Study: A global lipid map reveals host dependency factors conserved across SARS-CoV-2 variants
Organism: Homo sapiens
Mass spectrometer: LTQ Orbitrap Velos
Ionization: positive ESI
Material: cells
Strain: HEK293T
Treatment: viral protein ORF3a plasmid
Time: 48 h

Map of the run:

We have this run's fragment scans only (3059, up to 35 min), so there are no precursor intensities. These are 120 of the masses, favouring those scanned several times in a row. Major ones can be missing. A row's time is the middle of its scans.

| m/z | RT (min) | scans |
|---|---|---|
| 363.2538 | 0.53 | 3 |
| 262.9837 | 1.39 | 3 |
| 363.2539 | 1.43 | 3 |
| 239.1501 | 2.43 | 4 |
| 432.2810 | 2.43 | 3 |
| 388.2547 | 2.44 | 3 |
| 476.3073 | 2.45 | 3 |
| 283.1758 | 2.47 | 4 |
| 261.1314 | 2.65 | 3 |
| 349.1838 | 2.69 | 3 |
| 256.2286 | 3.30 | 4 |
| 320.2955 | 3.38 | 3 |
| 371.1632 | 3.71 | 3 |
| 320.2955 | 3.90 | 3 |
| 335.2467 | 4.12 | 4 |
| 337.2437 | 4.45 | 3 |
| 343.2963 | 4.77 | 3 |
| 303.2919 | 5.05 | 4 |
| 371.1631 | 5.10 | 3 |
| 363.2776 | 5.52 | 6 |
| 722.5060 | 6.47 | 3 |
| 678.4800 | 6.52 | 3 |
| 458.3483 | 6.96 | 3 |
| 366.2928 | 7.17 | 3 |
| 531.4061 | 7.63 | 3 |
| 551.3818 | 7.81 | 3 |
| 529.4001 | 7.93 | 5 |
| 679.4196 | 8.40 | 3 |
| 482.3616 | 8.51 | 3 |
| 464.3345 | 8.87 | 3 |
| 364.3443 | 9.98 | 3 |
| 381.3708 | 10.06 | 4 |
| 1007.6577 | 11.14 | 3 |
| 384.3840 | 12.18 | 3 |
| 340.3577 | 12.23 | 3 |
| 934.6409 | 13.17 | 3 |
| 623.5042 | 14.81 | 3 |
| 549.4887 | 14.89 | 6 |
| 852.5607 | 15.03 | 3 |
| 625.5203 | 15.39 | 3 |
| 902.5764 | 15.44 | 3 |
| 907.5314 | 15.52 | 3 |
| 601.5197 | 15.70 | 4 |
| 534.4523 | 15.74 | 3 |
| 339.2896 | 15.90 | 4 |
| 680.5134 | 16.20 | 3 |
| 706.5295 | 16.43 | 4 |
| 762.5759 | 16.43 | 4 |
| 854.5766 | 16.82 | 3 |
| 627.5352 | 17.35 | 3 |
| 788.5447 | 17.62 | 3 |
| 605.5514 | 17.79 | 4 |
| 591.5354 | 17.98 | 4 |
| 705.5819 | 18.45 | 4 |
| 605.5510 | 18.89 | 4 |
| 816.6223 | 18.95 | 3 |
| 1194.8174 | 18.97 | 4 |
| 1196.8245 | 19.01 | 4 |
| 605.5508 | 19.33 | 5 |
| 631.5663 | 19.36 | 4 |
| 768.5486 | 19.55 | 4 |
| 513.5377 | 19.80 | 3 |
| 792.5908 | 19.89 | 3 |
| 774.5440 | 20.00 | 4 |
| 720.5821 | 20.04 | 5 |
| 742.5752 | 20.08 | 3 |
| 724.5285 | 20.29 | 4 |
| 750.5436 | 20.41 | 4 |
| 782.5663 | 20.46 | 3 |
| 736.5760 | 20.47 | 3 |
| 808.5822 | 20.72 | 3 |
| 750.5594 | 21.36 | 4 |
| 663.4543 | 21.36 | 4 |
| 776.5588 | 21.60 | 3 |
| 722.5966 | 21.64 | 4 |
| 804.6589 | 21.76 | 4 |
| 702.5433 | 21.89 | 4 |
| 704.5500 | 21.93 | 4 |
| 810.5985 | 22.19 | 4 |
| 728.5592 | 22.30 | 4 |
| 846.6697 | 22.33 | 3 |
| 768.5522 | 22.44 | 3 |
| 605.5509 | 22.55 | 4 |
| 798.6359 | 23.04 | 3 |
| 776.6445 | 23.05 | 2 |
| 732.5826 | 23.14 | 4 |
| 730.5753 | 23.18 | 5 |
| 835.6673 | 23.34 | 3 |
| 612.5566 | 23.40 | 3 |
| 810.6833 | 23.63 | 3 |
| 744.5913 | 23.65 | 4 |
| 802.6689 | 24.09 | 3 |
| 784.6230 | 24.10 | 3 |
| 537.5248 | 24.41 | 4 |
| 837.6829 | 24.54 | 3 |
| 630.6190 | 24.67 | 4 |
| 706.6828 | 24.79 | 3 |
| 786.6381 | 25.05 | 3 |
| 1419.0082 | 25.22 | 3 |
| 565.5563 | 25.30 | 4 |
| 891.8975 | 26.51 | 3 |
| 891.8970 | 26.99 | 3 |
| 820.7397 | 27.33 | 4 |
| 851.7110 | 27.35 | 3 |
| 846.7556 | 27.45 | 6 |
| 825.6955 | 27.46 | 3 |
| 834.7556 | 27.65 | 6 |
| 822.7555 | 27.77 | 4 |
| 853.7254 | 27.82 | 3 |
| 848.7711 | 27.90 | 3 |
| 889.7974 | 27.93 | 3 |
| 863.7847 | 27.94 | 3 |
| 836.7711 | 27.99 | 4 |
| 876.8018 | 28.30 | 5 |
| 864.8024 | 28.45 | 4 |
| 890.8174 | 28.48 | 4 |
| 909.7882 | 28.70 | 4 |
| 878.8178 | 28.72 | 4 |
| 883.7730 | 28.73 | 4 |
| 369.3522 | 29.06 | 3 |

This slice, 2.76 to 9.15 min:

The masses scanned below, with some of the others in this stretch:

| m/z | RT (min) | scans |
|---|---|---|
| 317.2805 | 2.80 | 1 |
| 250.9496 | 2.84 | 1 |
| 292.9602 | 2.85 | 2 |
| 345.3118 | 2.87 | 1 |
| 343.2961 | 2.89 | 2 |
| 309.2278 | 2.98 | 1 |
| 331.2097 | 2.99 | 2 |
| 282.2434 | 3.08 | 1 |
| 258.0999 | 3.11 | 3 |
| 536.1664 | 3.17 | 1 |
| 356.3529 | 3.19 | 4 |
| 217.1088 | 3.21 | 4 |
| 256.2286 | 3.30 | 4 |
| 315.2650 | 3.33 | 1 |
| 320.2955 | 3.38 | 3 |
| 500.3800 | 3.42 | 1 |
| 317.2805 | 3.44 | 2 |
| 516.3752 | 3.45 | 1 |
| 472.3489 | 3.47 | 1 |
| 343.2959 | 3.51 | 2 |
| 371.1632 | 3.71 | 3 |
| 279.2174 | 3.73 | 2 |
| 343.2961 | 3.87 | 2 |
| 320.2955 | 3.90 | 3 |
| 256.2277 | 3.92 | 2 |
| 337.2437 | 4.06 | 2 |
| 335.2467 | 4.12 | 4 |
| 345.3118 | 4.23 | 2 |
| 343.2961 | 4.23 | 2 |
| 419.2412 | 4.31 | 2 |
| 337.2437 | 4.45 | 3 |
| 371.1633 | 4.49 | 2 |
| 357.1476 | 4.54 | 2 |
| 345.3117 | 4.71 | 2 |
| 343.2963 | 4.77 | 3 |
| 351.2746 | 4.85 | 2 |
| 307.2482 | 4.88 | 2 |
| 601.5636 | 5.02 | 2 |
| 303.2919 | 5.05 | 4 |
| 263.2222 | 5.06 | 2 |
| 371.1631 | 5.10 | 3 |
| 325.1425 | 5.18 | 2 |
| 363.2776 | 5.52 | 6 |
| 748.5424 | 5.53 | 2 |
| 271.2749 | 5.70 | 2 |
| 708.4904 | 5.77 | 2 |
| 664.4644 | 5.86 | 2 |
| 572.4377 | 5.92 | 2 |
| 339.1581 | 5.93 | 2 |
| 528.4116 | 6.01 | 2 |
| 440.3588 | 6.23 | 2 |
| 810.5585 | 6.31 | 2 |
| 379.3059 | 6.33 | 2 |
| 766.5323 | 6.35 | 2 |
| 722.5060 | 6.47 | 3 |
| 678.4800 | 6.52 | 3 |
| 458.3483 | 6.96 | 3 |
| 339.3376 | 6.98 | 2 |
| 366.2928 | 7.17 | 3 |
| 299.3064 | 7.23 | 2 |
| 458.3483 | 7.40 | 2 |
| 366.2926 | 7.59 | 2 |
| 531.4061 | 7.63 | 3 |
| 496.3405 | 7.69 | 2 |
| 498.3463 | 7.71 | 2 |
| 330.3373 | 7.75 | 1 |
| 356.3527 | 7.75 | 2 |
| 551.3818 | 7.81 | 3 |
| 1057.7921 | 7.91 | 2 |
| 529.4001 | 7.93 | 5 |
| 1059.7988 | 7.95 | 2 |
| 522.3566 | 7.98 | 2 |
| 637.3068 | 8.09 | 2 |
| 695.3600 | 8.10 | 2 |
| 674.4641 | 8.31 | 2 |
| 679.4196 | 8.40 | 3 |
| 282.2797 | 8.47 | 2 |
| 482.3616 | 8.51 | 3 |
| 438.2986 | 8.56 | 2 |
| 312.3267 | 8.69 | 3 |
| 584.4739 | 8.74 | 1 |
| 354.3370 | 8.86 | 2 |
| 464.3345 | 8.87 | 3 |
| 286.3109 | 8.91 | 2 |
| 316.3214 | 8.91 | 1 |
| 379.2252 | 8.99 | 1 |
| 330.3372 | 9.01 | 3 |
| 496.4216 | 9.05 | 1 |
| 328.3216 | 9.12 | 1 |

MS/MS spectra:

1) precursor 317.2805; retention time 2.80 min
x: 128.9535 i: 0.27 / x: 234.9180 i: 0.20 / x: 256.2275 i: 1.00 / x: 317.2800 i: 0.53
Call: C17H37N2O3+; most likely C17H36N2O3 as [M+H]+. No structure assigned. This scan alone may not settle the call.
Chance of each structure for C17H36N2O3 [M+H]+:
  O=C(CCCCCCCCCCCO)NCCCNCCO (in silico) (6%)
  CCCCCCCCCC(O)CC(=O)NCCCNCCO (in silico) (6%)
  not listed (88%)

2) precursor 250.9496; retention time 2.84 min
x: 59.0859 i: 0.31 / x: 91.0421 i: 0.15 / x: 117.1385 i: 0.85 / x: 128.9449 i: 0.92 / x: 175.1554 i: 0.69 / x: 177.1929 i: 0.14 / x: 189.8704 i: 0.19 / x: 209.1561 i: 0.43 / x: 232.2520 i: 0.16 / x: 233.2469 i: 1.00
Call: Best ion formula, uncertain: C7H2Cl2N4NaO+. This scan alone may not settle the call. Some main peaks are unassigned, so the spectrum may be mixed.

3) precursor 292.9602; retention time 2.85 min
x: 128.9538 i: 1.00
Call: Reads as inorganic or metal-containing ion.

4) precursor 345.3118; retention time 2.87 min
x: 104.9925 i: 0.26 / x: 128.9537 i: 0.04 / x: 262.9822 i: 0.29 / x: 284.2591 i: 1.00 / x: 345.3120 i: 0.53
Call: Formula candidates: C19H41N2O3+, score 0.13. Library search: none.

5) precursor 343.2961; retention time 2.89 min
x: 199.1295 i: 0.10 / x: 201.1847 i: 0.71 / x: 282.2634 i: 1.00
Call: Best ion formula, uncertain: C19H39N2O3+. Some main peaks are unassigned, so the spectrum may be mixed.

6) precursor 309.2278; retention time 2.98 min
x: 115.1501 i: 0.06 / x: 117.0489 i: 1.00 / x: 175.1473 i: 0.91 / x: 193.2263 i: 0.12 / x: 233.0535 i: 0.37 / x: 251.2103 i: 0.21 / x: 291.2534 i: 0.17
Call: Best ion formula, uncertain: C15H33O6+. This scan alone may not settle the call. Some main peaks are unassigned, so the spectrum may be mixed.

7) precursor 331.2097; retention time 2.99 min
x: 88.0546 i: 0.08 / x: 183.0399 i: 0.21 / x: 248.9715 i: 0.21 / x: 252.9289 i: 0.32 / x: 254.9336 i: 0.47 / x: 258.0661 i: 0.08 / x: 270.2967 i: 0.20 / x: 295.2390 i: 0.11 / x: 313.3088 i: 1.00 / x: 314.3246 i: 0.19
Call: Ion formula C15H32NaO6+; adduct and structure open. This ion alone may not settle the call. Some main peaks are unassigned, so the spectrum may be mixed.

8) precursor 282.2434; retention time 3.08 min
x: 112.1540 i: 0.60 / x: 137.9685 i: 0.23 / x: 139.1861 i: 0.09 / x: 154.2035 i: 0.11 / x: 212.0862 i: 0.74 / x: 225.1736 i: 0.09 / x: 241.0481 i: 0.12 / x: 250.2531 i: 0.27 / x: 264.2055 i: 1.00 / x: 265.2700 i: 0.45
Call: Best ion formula, uncertain: C17H32NO2+. Some main peaks are unassigned, so the spectrum may be mixed.

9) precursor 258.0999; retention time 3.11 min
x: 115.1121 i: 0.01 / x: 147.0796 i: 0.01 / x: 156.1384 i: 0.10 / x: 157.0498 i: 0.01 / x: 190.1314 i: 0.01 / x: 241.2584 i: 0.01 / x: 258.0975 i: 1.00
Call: Low-mass fragments fit 115.1121 C7H15O+. No formula scored well. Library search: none.

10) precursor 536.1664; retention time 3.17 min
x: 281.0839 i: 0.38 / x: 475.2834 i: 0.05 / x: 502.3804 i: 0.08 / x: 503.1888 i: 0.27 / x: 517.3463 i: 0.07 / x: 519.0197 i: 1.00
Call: Reads as siloxane background ion. This scan alone may not settle the call.

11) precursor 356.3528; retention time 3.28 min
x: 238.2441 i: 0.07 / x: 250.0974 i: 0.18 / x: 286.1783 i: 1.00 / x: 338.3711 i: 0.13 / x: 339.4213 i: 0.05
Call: Ion formula C22H46NO2+; adduct and structure open. Some main peaks are unassigned, so the spectrum may be mixed.

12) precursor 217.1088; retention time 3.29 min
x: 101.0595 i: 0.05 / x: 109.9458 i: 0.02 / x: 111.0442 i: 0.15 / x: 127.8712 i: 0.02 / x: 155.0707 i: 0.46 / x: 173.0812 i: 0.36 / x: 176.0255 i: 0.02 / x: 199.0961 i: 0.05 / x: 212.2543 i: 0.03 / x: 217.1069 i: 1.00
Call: Low-mass fragments fit 173.0812 C8H13O4+, 155.0707 C8H11O3+, 111.0442 C6H7O2+, 101.0595 C5H9O2+. No formula scored well. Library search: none.

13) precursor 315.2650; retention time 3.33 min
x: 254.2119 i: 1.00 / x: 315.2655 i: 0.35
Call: Formula candidates: C17H35N2O3+, score 0.21. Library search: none.

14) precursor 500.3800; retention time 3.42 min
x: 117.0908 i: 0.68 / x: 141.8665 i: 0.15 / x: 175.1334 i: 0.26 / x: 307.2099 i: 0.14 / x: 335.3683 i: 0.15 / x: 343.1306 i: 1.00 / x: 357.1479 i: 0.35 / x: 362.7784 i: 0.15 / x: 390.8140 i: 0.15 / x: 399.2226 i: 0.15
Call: Best ion formula, uncertain: C24H54NO9+.

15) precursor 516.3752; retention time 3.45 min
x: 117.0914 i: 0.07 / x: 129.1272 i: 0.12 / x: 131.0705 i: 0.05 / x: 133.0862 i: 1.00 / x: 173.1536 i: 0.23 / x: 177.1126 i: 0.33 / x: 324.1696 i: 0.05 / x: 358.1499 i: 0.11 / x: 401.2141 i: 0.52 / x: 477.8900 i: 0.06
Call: Low-mass fragments fit 173.1536 C10H21O2+, 133.0862 C6H13O3+, 131.0705 C6H11O3+, 129.1272 C8H17O+, 117.0914 C6H13O2+. Possible markers: 133.0862 (polyethylene glycol unit). No formula scored well. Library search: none.

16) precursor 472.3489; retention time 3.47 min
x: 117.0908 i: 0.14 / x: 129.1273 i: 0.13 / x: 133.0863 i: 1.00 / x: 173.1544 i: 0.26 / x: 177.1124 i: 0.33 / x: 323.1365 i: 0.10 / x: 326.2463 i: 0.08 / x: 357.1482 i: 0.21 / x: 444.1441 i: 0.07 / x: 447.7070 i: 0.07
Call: [M+NH4]+ of C22H46O9; best candidate, uncertain: CCCCCCOCCOCCOCCOCCOCCOCCOCCOCCO. Likely class: Organooxygen compounds.
Chance of each structure for C22H46O9 [M+NH4]+:
  CCCCCCOCCOCCOCCOCCOCCOCCOCCOCCO (61%)
  CCC(C)CCOCCOCCOCCOCCOCCOCCOCCOCCO (8%)
  not listed (31%)

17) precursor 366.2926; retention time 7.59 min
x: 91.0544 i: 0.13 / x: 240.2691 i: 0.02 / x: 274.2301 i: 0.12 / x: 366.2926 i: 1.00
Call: C23H41ClN+; most likely C23H41ClN as [M]+. No structure assigned. Likely class: Benzene and substituted derivatives.
Chance of each structure for C23H41ClN [M]+:
  CCCCCCCCCCCCCC(Cl)[N+](C)(C)Cc1ccccc1 (in silico) (11%)
  CCCCCCCCCCCCC(Cl)C[N+](C)(C)Cc1ccccc1 (in silico) (4%)
  not listed (85%)

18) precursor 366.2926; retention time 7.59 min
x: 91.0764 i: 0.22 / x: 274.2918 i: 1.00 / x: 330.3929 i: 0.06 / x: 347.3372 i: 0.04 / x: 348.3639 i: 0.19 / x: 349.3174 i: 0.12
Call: Ion formula C23H41ClN+; adduct and structure open. This scan alone may not settle the call. Some main peaks are unassigned, so the spectrum may be mixed.

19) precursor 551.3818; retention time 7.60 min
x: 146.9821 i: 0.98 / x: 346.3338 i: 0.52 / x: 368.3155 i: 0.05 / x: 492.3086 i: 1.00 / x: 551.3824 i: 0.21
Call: Neutral losses: C3H9N to 492.3086. Best ion formula, uncertain: C32H52N2NaO4+. This ion alone may not settle the call.

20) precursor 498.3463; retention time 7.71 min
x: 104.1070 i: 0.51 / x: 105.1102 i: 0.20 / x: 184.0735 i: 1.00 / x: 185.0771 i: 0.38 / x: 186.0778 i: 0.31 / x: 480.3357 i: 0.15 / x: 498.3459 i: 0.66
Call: Neutral losses: H2O to 480.3357. Best ion formula, uncertain: C24H51NO7P+. The selected precursor is its M+2 isotope peak.

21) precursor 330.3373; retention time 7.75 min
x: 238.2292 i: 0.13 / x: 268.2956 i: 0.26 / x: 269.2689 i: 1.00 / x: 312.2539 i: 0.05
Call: Best ion formula, uncertain: C20H44NO2+.

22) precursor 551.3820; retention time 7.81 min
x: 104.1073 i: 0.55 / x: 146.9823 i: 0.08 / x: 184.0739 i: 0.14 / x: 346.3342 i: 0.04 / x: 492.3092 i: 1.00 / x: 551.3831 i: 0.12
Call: Neutral losses: C3H9N to 492.3092. Best ion formula, uncertain: C32H52N2NaO4+. This ion alone may not settle the call.

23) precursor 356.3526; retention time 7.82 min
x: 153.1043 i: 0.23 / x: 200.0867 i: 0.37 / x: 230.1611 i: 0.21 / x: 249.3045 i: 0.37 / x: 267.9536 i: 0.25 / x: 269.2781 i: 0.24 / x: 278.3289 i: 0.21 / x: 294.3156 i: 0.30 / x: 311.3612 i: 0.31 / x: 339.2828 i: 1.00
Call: Best ion formula, uncertain: C22H46NO2+. Some main peaks are unassigned, so the spectrum may be mixed.

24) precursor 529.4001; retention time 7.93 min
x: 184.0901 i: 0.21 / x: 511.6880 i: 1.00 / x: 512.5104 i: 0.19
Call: Best ion formula, uncertain: C32H53N2O4+. This scan alone may not settle the call. Some main peaks are unassigned, so the spectrum may be mixed.

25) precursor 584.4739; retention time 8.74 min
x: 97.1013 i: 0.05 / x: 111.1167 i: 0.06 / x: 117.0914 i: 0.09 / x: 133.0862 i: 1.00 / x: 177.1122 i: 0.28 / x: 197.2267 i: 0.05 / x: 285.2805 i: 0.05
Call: Tentatively CCCCCCCCCCCCCCOCCOCCOCCOCCOCCOCCOCCOCCO or a related isomer (C30H62O9, [M+NH4]+). Likely class: Organooxygen compounds.

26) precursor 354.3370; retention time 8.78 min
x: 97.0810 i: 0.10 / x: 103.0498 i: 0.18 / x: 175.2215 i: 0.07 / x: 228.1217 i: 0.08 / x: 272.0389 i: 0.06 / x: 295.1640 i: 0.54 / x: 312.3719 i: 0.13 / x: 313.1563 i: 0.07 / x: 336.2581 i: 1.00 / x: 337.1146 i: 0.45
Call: Best ion formula, uncertain: C22H44NO2+. Some main peaks are unassigned, so the spectrum may be mixed.

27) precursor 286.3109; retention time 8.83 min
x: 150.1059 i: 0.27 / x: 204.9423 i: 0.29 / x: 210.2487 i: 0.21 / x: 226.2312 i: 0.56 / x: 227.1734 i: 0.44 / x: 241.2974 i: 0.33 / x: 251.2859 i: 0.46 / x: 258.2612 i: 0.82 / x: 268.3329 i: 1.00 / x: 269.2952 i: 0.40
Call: Best ion formula, uncertain: C18H40NO+. This scan alone may not settle the call. Some main peaks are unassigned, so the spectrum may be mixed.

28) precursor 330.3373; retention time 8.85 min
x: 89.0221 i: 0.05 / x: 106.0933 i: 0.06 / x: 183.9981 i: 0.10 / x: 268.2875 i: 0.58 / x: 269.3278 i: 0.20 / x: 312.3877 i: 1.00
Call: Best ion formula, uncertain: C20H44NO2+. Some main peaks are unassigned, so the spectrum may be mixed.

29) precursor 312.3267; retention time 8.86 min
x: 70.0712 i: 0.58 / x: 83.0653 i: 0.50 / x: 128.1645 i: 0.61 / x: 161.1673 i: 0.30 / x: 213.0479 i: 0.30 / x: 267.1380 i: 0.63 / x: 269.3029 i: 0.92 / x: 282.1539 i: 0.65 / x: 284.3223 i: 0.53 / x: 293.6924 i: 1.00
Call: Best ion formula, uncertain: C20H42NO+. This scan alone may not settle the call. Some main peaks are unassigned, so the spectrum may be mixed.

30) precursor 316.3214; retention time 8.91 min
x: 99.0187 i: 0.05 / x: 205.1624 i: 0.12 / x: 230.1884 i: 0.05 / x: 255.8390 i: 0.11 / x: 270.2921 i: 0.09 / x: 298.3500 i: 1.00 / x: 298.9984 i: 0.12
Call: Best ion formula, uncertain: C19H42NO2+. Some main peaks are unassigned, so the spectrum may be mixed.

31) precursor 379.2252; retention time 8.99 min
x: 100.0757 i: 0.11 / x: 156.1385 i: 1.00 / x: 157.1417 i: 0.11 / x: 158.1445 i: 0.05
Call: Low-mass fragments fit 156.1385 C9H18NO+, 100.0757 C5H10NO+. No formula scored well. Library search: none.

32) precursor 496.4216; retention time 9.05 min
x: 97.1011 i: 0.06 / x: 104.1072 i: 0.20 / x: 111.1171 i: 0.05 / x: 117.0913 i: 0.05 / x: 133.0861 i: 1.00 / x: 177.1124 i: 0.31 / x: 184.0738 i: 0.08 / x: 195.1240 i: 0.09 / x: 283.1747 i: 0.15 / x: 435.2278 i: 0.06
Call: Tentatively 3,6,9,12,15,18-Hexaoxadotriacontan-1-ol, CCCCCCCCCCCCCCOCCOCCOCCOCCOCCOCCO or a related isomer (C26H54O7, [M+NH4]+). Likely class: Organooxygen compounds.
Chance of each structure for C26H54O7 [M+NH4]+:
  3,6,9,12,15,18-Hexaoxadotriacontan-1-ol, CCCCCCCCCCCCCCOCCOCCOCCOCCOCCOCCO (41%)
  CCCCCCCCCCCCC(C)OCCOCCOCCOCCOCCOCCO (in silico) (7%)
  not listed (52%)

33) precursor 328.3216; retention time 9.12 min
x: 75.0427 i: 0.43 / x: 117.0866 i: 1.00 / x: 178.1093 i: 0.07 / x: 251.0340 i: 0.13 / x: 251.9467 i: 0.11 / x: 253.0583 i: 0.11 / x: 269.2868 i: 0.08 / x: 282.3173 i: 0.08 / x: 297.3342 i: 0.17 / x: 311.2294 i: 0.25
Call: Best ion formula, uncertain: C20H42NO2+. Some main peaks are unassigned, so the spectrum may be mixed.

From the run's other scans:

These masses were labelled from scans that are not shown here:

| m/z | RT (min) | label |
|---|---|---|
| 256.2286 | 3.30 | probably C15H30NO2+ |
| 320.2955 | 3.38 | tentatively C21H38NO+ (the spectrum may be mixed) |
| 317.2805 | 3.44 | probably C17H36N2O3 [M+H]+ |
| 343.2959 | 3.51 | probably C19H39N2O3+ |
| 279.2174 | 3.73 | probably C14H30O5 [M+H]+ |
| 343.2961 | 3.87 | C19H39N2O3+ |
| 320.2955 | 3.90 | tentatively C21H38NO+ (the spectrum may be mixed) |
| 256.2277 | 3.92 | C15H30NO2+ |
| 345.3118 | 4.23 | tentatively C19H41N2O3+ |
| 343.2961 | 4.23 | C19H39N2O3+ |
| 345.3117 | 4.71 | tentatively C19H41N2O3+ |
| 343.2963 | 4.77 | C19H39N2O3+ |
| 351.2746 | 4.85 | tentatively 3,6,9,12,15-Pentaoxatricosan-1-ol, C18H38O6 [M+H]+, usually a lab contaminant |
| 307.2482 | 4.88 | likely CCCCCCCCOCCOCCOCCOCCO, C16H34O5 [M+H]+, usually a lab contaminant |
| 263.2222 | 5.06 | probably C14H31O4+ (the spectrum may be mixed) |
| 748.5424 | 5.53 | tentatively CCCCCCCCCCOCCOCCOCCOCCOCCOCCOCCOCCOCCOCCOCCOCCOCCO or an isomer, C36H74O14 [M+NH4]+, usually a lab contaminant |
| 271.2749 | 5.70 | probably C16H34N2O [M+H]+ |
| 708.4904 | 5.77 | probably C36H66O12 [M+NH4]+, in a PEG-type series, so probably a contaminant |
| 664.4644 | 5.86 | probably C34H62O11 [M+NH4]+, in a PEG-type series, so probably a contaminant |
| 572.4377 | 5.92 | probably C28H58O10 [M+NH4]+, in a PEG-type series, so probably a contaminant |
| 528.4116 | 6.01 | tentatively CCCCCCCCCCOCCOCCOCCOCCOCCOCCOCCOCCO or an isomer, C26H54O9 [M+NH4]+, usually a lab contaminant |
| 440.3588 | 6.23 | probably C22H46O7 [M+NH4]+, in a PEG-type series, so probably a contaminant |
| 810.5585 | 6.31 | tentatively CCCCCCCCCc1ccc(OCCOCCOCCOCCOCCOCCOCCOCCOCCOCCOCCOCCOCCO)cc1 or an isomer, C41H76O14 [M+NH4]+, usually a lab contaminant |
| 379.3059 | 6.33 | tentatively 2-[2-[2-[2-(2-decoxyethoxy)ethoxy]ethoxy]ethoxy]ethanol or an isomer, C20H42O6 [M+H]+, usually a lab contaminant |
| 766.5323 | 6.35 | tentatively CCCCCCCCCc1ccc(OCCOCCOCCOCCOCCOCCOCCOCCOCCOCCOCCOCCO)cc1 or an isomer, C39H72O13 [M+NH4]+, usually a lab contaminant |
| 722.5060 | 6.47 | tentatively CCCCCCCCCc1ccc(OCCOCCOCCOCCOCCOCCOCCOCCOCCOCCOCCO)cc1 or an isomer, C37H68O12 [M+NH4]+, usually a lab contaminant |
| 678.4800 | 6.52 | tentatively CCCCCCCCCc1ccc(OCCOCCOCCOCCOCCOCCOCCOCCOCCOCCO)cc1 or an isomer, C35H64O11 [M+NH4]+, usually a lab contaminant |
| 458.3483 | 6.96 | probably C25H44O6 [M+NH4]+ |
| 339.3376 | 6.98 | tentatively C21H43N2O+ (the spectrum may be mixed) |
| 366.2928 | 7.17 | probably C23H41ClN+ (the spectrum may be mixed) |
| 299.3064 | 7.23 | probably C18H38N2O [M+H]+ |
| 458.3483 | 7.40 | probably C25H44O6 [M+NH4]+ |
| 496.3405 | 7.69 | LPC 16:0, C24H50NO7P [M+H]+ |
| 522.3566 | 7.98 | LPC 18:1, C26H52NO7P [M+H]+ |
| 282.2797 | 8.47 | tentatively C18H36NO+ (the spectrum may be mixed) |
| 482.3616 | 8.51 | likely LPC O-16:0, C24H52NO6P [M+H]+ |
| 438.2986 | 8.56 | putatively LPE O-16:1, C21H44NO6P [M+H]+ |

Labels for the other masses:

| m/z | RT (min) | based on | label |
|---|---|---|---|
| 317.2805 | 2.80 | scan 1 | probably C17H36N2O3 [M+H]+ |
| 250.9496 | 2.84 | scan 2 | tentatively C7H2Cl2N4NaO+ (the spectrum may be mixed) |
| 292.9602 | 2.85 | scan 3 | probably an inorganic or metal-containing ion |
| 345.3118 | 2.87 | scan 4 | unlabelled |
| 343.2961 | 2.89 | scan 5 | tentatively C19H39N2O3+ (the spectrum may be mixed) |
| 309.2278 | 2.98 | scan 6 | tentatively C15H33O6+ (the spectrum may be mixed) |
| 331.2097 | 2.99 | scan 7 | probably C15H32NaO6+ (the spectrum may be mixed) |
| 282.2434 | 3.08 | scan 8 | tentatively C17H32NO2+ (the spectrum may be mixed) |
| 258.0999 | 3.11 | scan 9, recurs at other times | unlabelled (perhaps background, or a peak's tail) |
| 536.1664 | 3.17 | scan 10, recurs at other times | probably a siloxane background ion (perhaps background, or a peak's tail) |
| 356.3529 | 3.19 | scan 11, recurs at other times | probably C22H46NO2+ (the spectrum may be mixed) (perhaps background, or a peak's tail) |
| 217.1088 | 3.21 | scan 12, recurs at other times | unlabelled (perhaps background, or a peak's tail) |
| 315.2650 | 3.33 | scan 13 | unlabelled |
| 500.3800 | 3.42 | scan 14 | tentatively C24H54NO9+ |
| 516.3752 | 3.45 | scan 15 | unlabelled |
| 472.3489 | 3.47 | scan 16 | tentatively CCCCCCOCCOCCOCCOCCOCCOCCOCCOCCO, C22H46O9 [M+NH4]+, usually a lab contaminant |
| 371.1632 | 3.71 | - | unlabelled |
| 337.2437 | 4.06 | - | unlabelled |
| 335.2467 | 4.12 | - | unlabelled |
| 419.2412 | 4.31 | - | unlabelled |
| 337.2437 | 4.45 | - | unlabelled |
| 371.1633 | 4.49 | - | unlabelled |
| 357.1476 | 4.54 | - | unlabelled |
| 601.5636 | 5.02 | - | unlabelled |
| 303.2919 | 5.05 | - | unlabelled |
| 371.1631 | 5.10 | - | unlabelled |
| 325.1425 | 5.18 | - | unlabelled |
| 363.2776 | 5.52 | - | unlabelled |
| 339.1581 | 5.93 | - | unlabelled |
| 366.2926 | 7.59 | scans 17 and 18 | probably C23H41ClN [M]+ |
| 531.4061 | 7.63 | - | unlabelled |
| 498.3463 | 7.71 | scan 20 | perhaps an isotope peak of C24H51NO7P+ |
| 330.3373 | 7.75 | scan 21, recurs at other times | tentatively C20H44NO2+ (perhaps background, or a peak's tail) |
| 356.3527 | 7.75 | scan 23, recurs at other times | tentatively C22H46NO2+ (the spectrum may be mixed) (perhaps background, or a peak's tail) |
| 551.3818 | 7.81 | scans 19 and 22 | tentatively C32H52N2NaO4+ |
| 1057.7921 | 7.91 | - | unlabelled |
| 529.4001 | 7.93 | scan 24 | tentatively C32H53N2O4+ (the spectrum may be mixed) |
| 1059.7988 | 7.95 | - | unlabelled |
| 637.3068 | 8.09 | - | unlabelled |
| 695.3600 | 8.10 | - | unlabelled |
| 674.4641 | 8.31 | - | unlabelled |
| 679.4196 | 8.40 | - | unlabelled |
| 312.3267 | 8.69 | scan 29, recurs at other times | tentatively C20H42NO+ (the spectrum may be mixed) (perhaps background, or a peak's tail) |
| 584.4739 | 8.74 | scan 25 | tentatively CCCCCCCCCCCCCCOCCOCCOCCOCCOCCOCCOCCOCCO or an isomer, C30H62O9 [M+NH4]+, usually a lab contaminant |
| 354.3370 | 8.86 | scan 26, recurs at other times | tentatively C22H44NO2+ (the spectrum may be mixed) (perhaps background, or a peak's tail) |
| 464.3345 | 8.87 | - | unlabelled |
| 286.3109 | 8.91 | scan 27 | tentatively C18H40NO+ (the spectrum may be mixed) |
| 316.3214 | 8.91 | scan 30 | tentatively C19H42NO2+ (the spectrum may be mixed) |
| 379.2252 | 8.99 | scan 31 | unlabelled |
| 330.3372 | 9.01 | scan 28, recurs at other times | tentatively C20H44NO2+ (the spectrum may be mixed) (perhaps background, or a peak's tail) |
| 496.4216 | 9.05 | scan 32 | tentatively 3,6,9,12,15,18-Hexaoxadotriacontan-1-ol or an isomer, C26H54O7 [M+NH4]+, usually a lab contaminant |
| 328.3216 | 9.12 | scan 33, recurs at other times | tentatively C20H42NO2+ (the spectrum may be mixed) (perhaps background, or a peak's tail) |